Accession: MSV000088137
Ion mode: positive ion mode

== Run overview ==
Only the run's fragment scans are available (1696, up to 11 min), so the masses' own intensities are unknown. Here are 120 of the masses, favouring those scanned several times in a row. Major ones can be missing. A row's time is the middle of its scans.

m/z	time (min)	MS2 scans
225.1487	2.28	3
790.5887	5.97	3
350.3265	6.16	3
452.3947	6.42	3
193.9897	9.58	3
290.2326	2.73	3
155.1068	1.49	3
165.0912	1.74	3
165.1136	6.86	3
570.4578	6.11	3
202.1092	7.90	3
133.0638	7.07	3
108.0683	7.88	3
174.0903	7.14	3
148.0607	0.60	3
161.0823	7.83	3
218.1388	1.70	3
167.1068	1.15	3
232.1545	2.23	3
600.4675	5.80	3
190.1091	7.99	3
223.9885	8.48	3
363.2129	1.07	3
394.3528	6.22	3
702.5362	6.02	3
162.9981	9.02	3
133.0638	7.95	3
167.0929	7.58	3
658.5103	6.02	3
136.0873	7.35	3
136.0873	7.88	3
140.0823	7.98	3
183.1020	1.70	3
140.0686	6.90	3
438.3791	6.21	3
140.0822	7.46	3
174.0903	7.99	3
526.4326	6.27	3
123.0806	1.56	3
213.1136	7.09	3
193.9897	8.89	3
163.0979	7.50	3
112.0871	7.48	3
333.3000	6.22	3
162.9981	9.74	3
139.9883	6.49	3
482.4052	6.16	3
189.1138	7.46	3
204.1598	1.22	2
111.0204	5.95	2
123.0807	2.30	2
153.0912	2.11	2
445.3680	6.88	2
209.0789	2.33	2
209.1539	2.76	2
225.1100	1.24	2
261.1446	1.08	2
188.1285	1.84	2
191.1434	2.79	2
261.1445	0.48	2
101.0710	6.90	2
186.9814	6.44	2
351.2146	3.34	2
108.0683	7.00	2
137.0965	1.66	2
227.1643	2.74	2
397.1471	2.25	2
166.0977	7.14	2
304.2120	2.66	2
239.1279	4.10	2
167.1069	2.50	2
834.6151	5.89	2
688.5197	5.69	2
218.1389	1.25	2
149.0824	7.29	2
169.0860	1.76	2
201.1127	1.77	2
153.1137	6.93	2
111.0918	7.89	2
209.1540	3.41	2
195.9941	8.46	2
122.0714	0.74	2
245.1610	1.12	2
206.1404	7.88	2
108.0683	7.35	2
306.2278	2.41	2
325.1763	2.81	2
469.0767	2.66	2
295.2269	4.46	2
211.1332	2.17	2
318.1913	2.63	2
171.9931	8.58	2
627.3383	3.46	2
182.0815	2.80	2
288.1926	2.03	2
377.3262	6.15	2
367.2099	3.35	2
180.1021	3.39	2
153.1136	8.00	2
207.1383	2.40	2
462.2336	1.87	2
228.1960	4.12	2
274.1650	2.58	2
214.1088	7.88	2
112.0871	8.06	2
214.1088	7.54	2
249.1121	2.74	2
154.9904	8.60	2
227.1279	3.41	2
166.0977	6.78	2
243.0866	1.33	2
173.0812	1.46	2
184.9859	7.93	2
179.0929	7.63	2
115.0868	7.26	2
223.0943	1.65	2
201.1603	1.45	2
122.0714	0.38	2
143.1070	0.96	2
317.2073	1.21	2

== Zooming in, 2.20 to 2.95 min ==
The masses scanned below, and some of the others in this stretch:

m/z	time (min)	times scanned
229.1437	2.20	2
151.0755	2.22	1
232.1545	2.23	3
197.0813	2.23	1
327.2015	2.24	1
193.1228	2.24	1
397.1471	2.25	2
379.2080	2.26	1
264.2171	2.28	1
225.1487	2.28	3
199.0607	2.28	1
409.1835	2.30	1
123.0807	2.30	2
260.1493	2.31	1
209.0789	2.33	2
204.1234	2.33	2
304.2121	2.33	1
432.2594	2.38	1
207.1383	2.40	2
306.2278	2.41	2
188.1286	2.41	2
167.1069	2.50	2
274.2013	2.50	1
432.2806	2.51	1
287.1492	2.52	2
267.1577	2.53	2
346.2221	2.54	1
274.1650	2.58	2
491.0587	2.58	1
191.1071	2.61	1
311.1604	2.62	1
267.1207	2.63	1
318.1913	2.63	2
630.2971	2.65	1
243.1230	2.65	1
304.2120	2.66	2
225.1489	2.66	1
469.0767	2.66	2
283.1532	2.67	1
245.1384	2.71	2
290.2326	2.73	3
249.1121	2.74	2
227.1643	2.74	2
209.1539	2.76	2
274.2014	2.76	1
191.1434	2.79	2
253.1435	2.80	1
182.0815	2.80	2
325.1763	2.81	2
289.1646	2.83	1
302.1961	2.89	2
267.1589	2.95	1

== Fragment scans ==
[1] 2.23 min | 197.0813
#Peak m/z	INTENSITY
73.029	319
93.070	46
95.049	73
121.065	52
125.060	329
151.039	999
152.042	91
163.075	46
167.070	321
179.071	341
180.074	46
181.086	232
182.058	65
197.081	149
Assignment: The ion is C10H13O4+.
Fragment ions:
73.029 = C3H5O2+
93.070 = C7H9+
95.049 = C6H7O+
121.065 = C8H9O+ (C2H4O3 lost)
125.060 = C7H9O2+ (C3H4O2 lost)
151.039 = C8H7O3+ (C2H6O lost)
167.070 = C9H11O3+ (CH2O lost)
179.071 = C10H11O3+ (H2O lost)
197.081 = precursor

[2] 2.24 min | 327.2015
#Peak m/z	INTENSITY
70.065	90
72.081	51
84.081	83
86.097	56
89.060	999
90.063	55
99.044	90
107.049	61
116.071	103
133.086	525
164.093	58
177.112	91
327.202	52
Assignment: C14H30O8, seen as [M+H]+; assigned to heptaethylene glycol, OCCOCCOCCOCCOCCOCCOCCO.
Fragment ions:
89.060 = C4H9O2+
99.044 = C5H7O2+
107.049 = C7H7O+
133.086 = C6H13O3+
177.112 = C8H17O4+
327.202 = precursor
Chance of each structure for C14H30O8 [M+H]+:
heptaethylene glycol, OCCOCCOCCOCCOCCOCCOCCO: 0.95
none of these: 0.05

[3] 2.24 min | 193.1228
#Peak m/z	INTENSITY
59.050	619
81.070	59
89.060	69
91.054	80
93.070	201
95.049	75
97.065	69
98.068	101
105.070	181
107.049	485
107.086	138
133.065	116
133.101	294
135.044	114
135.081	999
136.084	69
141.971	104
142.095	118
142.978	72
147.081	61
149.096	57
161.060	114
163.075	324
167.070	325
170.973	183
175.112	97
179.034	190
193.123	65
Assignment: Likely formula C12H16O2 ([M+H]+, ion C12H17O2+).
Fragment ions:
59.050 = C3H7O+
81.070 = C6H9+
91.054 = C7H7+
93.070 = C7H9+
95.049 = C6H7O+ (C6H10O lost)
97.065 = C6H9O+ (C6H8O lost)
105.070 = C8H9+ (C4H8O2 lost)
107.049 = C7H7O+ (C5H10O lost)
107.086 = C8H11+ (C4H6O2 lost)
133.065 = C9H9O+ (C3H8O lost)
133.101 = C10H13+ (C2H4O2 lost)
135.044 = C8H7O2+ (C4H10 lost)
135.081 = C9H11O+ (C3H6O lost)
147.081 = C10H11O+ (C2H6O lost)
149.096 = C10H13O+ (C2H4O lost)
163.075 = C10H11O2+ (C2H6 lost)
175.112 = C12H15O+ (H2O lost)
193.123 = precursor

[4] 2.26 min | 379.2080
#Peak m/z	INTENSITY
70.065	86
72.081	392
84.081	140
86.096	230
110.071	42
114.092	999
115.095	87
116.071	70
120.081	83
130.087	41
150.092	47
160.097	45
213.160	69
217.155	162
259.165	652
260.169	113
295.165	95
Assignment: Likely formula C16H30N2O8 ([M+H]+, ion C16H31N2O8+).
Fragment ions:
70.065 = C4H8N+
72.081 = C4H10N+
84.081 = C5H10N+
86.096 = C5H12N+
114.092 = C6H12NO+
116.071 = C5H10NO2+
120.081 = C8H10N+
130.087 = C6H12NO2+
150.092 = C9H12NO+
160.097 = C7H14NO3+
213.160 = C11H21N2O2+
217.155 = C10H21N2O3+
259.165 = C12H23N2O4+
295.165 = C15H23N2O4+

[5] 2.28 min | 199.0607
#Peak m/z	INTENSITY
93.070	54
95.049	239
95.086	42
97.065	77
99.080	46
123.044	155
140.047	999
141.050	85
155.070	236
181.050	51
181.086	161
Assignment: Level 3: C9H10O5 | [M+H]+ | Syringic acid or isomer | COc1cc(C(=O)O)cc(OC)c1O.
Fragment ions:
95.049 = C6H7O+
97.065 = C6H9O+
123.044 = C7H7O2+ (C2H4O3 lost)
140.047 = C7H8O3+•
155.070 = C8H11O3+ (CO2 lost)
181.050 = C9H9O4+ (H2O lost)

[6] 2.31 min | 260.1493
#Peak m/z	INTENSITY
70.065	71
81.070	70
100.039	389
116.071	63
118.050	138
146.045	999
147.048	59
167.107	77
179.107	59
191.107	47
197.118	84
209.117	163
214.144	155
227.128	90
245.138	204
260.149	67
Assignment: Likely formula C12H21NO5 ([M+H]+, ion C12H22NO5+).
Fragment ions:
70.065 = C4H8N+
81.070 = C6H9+
100.039 = C4H6NO2+
116.071 = C5H10NO2+
118.050 = C4H8NO3+
146.045 = C5H8NO4+
167.107 = C10H15O2+ (C2H7NO3 lost)
179.107 = C11H15O2+
197.118 = C11H17O3+ (CH5NO2 lost)
214.144 = C11H20NO3+ (CH2O2 lost)
260.149 = precursor

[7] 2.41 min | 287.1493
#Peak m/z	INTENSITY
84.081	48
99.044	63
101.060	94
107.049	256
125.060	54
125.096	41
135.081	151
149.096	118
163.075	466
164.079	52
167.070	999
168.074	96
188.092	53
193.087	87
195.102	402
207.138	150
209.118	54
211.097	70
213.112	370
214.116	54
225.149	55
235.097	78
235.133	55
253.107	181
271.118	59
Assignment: Likely formula C14H22O6 ([M+H]+, ion C14H23O6+).
Fragment ions:
99.044 = C5H7O2+
101.060 = C5H9O2+
107.049 = C7H7O+
125.060 = C7H9O2+
125.096 = C8H13O+
135.081 = C9H11O+
149.096 = C10H13O+
167.070 = C9H11O3+
193.087 = C11H13O3+
195.102 = C11H15O3+ (C3H8O3 lost)
207.138 = C13H19O2+ (CH4O4 lost)
209.118 = C12H17O3+ (C2H6O3 lost)
211.097 = C11H15O4+ (C3H8O2 lost)
213.112 = C11H17O4+ (C3H6O2 lost)
225.149 = C13H21O3+ (CH2O3 lost)
235.097 = C13H15O4+
253.107 = C13H17O5+
271.118 = C13H19O6+ (CH4 lost)
Chance of each structure for C14H22O6 [M+H]+:
COc1cc(CCCO)cc(OC)c1OC(CO)CO: 0.14
none of these: 0.86

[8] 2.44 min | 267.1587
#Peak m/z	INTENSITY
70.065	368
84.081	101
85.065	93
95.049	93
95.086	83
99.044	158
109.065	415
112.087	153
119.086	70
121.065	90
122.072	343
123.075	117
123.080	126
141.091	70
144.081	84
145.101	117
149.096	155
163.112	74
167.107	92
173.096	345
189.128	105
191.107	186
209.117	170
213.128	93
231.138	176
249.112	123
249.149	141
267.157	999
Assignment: Precursor loses H2O to 249.149, 2 H2O to 231.138, 3 H2O to 213.128. Low-mass fragments fit 167.107 C10H15O2+, 163.112 C11H15O+, 149.096 C10H13O+, 145.101 C11H13+, 144.081 C10H10N+, 141.091 C8H13O2+, 123.080 C8H11O+, 122.072 C6H8N3+, 121.065 C8H9O+, 119.086 C9H11+, 112.087 C5H10N3+, 109.065 C7H9O+, 99.044 C5H7O2+, 95.086 C7H11+, 95.049 C6H7O+, 85.065 C5H9O+, 84.081 C5H10N+, 70.065 C4H8N+. No confident formula. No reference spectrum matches.

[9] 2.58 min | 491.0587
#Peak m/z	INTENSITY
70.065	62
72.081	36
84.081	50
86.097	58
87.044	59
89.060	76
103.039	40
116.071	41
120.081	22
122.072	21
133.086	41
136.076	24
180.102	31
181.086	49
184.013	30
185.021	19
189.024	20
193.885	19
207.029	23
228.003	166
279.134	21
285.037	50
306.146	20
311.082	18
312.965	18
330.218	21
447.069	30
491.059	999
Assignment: Precursor loses CO2 to 447.069. Low-mass fragments fit 136.076 C8H10NO+, 133.086 C6H13O3+, 122.072 C6H8N3+, 120.081 C8H10N+, 116.071 C5H10NO2+, 103.039 C4H7O3+, 89.060 C4H9O2+, 87.044 C4H7O2+, 86.097 C5H12N+, 84.081 C5H10N+, 72.081 C4H10N+, 70.065 C4H8N+. Tentative formulas, best first: C12H21N4O13P2+ 0.24. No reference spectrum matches.

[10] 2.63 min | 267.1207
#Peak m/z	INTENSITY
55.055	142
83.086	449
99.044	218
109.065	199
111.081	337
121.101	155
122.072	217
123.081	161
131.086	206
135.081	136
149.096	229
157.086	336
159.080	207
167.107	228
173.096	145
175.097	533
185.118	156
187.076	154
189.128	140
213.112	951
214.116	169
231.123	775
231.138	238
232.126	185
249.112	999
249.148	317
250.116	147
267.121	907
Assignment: Likely formula C12H20O5 ([M+Na]+, ion C12H20NaO5+).
Fragment ions:
55.055 = C4H7+
83.086 = C6H11+
99.044 = C5H7O2+
109.065 = C7H9O+
111.081 = C7H11O+
121.101 = C9H13+
123.081 = C8H11O+
131.086 = C10H11+
135.081 = C9H11O+
149.096 = C10H13O+
157.086 = C8H13O3+
159.080 = C11H11O+
167.107 = C10H15O2+
173.096 = C12H13O+
175.097 = C8H15O4+ (C4H5NaO lost)
185.118 = C10H17O3+ (C2H3NaO2 lost)
213.112 = C11H17O4+ (CH3NaO lost)
231.123 = C11H19O5+ (CHNa lost)
267.121 = precursor

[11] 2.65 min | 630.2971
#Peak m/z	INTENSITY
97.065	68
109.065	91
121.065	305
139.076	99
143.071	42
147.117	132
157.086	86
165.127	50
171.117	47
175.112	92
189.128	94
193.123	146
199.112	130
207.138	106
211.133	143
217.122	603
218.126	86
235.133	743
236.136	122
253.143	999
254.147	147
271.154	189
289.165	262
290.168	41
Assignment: Likely formula C26H44O16 ([M+NH4]+, ion C26H48NO16+).
Fragment ions:
97.065 = C6H9O+
109.065 = C7H9O+
121.065 = C8H9O+
139.076 = C8H11O2+
143.071 = C7H11O3+
147.117 = C11H15+
157.086 = C8H13O3+
165.127 = C11H17O+
171.117 = C13H15+
175.112 = C12H15O+
189.128 = C13H17O+
193.123 = C12H17O2+
199.112 = C14H15O+
207.138 = C13H19O2+
211.133 = C12H19O3+
217.122 = C14H17O2+
235.133 = C14H19O3+
253.143 = C14H21O4+
271.154 = C14H23O5+
289.165 = C14H25O6+
Chance of each structure for C26H44O16 [M+NH4]+:
CC(CC=CCC(C)C(CC(=O)O)OC1OC(CO)C(O)C(O)C1O)C(CC(=O)O)OC1OC(CO)C(O)C(O)C1O: 0.17
none of these: 0.83

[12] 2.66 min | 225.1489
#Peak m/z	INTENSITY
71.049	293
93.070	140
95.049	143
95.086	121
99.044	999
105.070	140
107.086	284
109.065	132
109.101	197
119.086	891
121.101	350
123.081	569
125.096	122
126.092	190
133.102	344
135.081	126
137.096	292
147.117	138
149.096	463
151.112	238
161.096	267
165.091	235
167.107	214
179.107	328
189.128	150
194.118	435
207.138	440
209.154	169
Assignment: Likely formula C13H20O3 ([M+H]+, ion C13H21O3+).
Fragment ions:
71.049 = C4H7O+
93.070 = C7H9+
95.049 = C6H7O+
95.086 = C7H11+
99.044 = C5H7O2+
105.070 = C8H9+
107.086 = C8H11+
109.065 = C7H9O+
109.101 = C8H13+
119.086 = C9H11+
121.101 = C9H13+
123.081 = C8H11O+
125.096 = C8H13O+
133.102 = C10H13+ (C3H8O3 lost)
135.081 = C9H11O+ (C4H10O2 lost)
137.096 = C9H13O+ (C4H8O2 lost)
147.117 = C11H15+ (C2H6O3 lost)
149.096 = C10H13O+ (C3H8O2 lost)
151.112 = C10H15O+ (C3H6O2 lost)
161.096 = C11H13O+
165.091 = C10H13O2+ (C3H8O lost)
167.107 = C10H15O2+ (C3H6O lost)
179.107 = C11H15O2+ (C2H6O lost)
189.128 = C13H17O+ (2 H2O lost)
207.138 = C13H19O2+ (H2O lost)

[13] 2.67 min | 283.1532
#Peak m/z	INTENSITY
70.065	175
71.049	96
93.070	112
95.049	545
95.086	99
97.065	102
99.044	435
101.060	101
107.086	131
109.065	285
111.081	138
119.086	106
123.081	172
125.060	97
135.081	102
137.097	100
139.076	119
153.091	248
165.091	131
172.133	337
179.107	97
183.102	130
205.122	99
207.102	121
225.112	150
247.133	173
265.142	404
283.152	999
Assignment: Precursor loses H2O to 265.142, 2 H2O to 247.133. Low-mass fragments fit 172.133 C9H18NO2+, 139.076 C8H11O2+, 137.097 C9H13O+, 135.081 C9H11O+, 125.060 C7H9O2+, 123.081 C8H11O+, 119.086 C9H11+, 111.081 C7H11O+, 109.065 C7H9O+, 107.086 C8H11+, 101.060 C5H9O2+, 99.044 C5H7O2+, 97.065 C6H9O+, 95.086 C7H11+, 95.049 C6H7O+, 93.070 C7H9+, 71.049 C4H7O+, 70.065 C4H8N+. No confident formula. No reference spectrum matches.

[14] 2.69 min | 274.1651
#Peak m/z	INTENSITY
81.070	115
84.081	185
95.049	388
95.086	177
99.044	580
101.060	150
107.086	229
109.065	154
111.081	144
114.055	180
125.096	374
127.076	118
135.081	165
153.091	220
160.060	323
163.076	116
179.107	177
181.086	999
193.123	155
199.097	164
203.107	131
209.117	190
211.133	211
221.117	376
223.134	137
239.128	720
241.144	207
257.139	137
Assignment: Ion formula probably C13H24NO5+. A better scan would help confirm this.
Fragment ions:
81.070 = C6H9+
95.049 = C6H7O+
95.086 = C7H11+
99.044 = C5H7O2+
101.060 = C5H9O2+
107.086 = C8H11+
109.065 = C7H9O+
111.081 = C7H11O+
125.096 = C8H13O+
127.076 = C7H11O2+
135.081 = C9H11O+
153.091 = C9H13O2+
160.060 = C6H10NO4+
163.076 = C10H11O2+
179.107 = C11H15O2+
181.086 = C10H13O3+
193.123 = C12H17O2+
199.097 = C10H15O4+ (C3H9NO lost)
203.107 = C13H15O2+
209.117 = C12H17O3+
211.133 = C12H19O3+ (CH5NO2 lost)
221.117 = C13H17O3+ (2 H2O + NH3 lost)
239.128 = C13H19O4+ (H2O + NH3 lost)
257.139 = C13H21O5+ (NH3 lost)

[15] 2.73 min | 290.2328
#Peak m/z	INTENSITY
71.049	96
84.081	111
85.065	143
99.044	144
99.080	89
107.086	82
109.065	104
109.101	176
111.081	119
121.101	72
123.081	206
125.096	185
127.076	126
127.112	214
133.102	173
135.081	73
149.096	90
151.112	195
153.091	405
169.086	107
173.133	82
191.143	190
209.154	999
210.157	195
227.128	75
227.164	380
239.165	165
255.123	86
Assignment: Likely formula C15H28O4 ([M+NH4]+, ion C15H32NO4+).
Fragment ions:
71.049 = C4H7O+
85.065 = C5H9O+
99.044 = C5H7O2+
99.080 = C6H11O+
107.086 = C8H11+
109.065 = C7H9O+
109.101 = C8H13+
111.081 = C7H11O+
121.101 = C9H13+
123.081 = C8H11O+
125.096 = C8H13O+
127.076 = C7H11O2+
127.112 = C8H15O+
133.102 = C10H13+
135.081 = C9H11O+
149.096 = C10H13O+
151.112 = C10H15O+
153.091 = C9H13O2+
173.133 = C13H17+
191.143 = C13H19O+
209.154 = C13H21O2+
227.164 = C13H23O3+

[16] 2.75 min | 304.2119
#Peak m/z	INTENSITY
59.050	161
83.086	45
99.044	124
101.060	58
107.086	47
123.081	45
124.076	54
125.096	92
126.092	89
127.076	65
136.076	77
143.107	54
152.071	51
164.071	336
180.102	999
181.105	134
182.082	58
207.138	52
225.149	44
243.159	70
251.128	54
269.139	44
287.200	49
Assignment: Ion formula probably C15H30NO5+. A better scan would help confirm this. Some main peaks are unassigned, so the spectrum may be mixed.

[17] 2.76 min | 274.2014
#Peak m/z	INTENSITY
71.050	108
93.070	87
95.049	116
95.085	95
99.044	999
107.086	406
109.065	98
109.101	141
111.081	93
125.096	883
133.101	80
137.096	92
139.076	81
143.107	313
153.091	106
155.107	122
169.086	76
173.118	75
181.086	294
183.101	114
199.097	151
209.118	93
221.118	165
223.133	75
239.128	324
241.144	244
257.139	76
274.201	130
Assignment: Likely formula C14H24O4 ([M+NH4]+, ion C14H28NO4+).
Fragment ions:
71.050 = C4H7O+
93.070 = C7H9+
95.049 = C6H7O+
95.085 = C7H11+
99.044 = C5H7O2+
107.086 = C8H11+
109.065 = C7H9O+
109.101 = C8H13+
111.081 = C7H11O+
125.096 = C8H13O+
133.101 = C10H13+
137.096 = C9H13O+
139.076 = C8H11O2+
143.107 = C8H15O2+
155.107 = C9H15O2+
173.118 = C9H17O3+
274.201 = precursor

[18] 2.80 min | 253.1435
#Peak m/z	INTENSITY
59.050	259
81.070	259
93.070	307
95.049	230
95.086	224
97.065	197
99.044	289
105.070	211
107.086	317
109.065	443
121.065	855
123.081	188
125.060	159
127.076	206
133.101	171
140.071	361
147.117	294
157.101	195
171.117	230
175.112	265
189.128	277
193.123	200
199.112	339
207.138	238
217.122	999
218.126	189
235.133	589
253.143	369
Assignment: The ion is C14H21O4+. Another ion of the same compound would help confirm this.
Fragment ions:
59.050 = C3H7O+
81.070 = C6H9+
93.070 = C7H9+
95.049 = C6H7O+
95.086 = C7H11+
97.065 = C6H9O+
99.044 = C5H7O2+
105.070 = C8H9+
107.086 = C8H11+
109.065 = C7H9O+
121.065 = C8H9O+
123.081 = C8H11O+
125.060 = C7H9O2+
127.076 = C7H11O2+
133.101 = C10H13+
147.117 = C11H15+
157.101 = C12H13+
171.117 = C13H15+
175.112 = C12H15O+ (C2H6O3 lost)
189.128 = C13H17O+ (CH2O2 + H2O lost)
193.123 = C12H17O2+ (C2H4O2 lost)
199.112 = C14H15O+ (3 H2O lost)
207.138 = C13H19O2+ (CH2O2 lost)
217.122 = C14H17O2+ (2 H2O lost)
235.133 = C14H19O3+ (H2O lost)
253.143 = precursor

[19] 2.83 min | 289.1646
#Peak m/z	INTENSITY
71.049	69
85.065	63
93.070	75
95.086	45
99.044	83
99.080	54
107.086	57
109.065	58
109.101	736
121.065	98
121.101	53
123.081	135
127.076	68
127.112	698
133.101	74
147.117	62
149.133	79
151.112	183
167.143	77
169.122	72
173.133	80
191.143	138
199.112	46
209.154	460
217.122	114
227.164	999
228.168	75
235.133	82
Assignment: Likely formula C14H24O6 ([M+H]+, ion C14H25O6+).
Fragment ions:
71.049 = C4H7O+
85.065 = C5H9O+
93.070 = C7H9+
95.086 = C7H11+
99.044 = C5H7O2+
99.080 = C6H11O+
107.086 = C8H11+
109.065 = C7H9O+
109.101 = C8H13+
121.065 = C8H9O+
121.101 = C9H13+
123.081 = C8H11O+
127.076 = C7H11O2+
127.112 = C8H15O+
133.101 = C10H13+
147.117 = C11H15+
149.133 = C11H17+
151.112 = C10H15O+
167.143 = C11H19O+
169.122 = C10H17O2+
173.133 = C13H17+
191.143 = C13H19O+
199.112 = C14H15O+
209.154 = C13H21O2+ (CH4O4 lost)
217.122 = C14H17O2+
227.164 = C13H23O3+ (CH2O3 lost)
235.133 = C14H19O3+ (3 H2O lost)
Chance of each structure for C14H24O6 [M+H]+:
3,10-dihydroxy-4,9-dimethyldodec-6-enedioic acid, CC(CC=CCC(C)C(O)CC(=O)O)C(O)CC(=O)O: 0.20
none of these: 0.80

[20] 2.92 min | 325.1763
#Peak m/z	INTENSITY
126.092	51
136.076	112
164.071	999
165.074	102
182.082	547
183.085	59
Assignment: Ion formula probably C16H25N2O5+. Another ion of the same compound would help confirm this.
Fragment ions:
126.092 = C7H12NO+
136.076 = C8H10NO+
164.071 = C9H10NO2+
182.082 = C9H12NO3+

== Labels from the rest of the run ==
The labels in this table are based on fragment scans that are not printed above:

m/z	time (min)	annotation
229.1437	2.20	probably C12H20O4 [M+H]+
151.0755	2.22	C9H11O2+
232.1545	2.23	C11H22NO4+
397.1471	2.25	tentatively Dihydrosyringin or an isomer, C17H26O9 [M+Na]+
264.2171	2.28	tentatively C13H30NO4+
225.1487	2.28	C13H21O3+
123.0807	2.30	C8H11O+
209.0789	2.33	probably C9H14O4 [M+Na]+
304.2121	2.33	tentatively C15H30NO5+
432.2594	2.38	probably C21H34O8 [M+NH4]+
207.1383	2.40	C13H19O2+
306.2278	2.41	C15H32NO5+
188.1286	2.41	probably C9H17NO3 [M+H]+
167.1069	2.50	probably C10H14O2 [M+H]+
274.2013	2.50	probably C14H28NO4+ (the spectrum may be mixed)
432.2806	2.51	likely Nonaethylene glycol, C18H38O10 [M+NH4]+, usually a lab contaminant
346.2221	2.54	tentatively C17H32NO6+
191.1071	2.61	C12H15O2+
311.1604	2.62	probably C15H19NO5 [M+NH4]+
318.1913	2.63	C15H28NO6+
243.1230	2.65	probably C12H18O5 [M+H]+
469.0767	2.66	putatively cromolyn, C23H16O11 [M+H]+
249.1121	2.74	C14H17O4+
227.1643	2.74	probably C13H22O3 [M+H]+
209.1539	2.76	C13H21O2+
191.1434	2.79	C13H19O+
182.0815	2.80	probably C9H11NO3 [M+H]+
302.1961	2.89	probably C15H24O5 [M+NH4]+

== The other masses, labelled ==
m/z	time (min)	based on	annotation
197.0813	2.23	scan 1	C10H13O4+
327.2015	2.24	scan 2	heptaethylene glycol, C14H30O8 [M+H]+, usually a lab contaminant
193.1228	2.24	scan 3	probably C12H16O2 [M+H]+
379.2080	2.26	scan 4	probably C16H30N2O8 [M+H]+
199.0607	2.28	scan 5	tentatively Syringic acid or an isomer, C9H10O5 [M+H]+
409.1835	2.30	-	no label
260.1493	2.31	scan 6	probably C12H21NO5 [M+H]+
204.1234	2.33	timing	probably [M+NH4]+ of the molecule that gives 209.0789 (C9H14O4)
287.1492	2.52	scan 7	probably C14H22O6 [M+H]+
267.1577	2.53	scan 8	no label
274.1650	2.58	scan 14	tentatively C13H24NO5+
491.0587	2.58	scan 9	no label
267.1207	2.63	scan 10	probably C12H20O5 [M+Na]+
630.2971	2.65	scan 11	probably C26H44O16 [M+NH4]+
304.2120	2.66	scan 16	tentatively C15H30NO5+ (the spectrum may be mixed)
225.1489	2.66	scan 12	probably C13H20O3 [M+H]+
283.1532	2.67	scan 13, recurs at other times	no label (perhaps background, or a peak's tail)
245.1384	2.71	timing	probably [M+H]+ of the molecule that gives 267.1207 (C12H20O5)
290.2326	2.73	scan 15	probably C15H28O4 [M+NH4]+
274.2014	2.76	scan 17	probably C14H24O4 [M+NH4]+
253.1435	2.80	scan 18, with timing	probably [M+H-2H2O]+ of the molecule that gives 289.1646 (C14H24O6)
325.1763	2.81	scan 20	tentatively C16H25N2O5+
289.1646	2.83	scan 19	probably C14H24O6 [M+H]+
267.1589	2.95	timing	probably [M+H-H2O]+ of the molecule that gives 302.1961 (C15H24O5)

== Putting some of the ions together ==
- At 2.33 min, 2 masses probably come from one molecule, C9H14O4: 209.0789 [M+Na]+ and 204.1234 [M+NH4]+.
- At 2.63 min, 2 masses probably come from one molecule, C12H20O5: 267.1207 [M+Na]+ and 245.1384 [M+H]+.
- At 2.83 min, 2 masses probably come from one molecule, C14H24O6: 289.1646 [M+H]+ and 253.1435 [M+H-2H2O]+.
- At 2.89 min, 2 masses probably come from one molecule, C15H24O5: 302.1961 [M+NH4]+ and 267.1589 [M+H-H2O]+.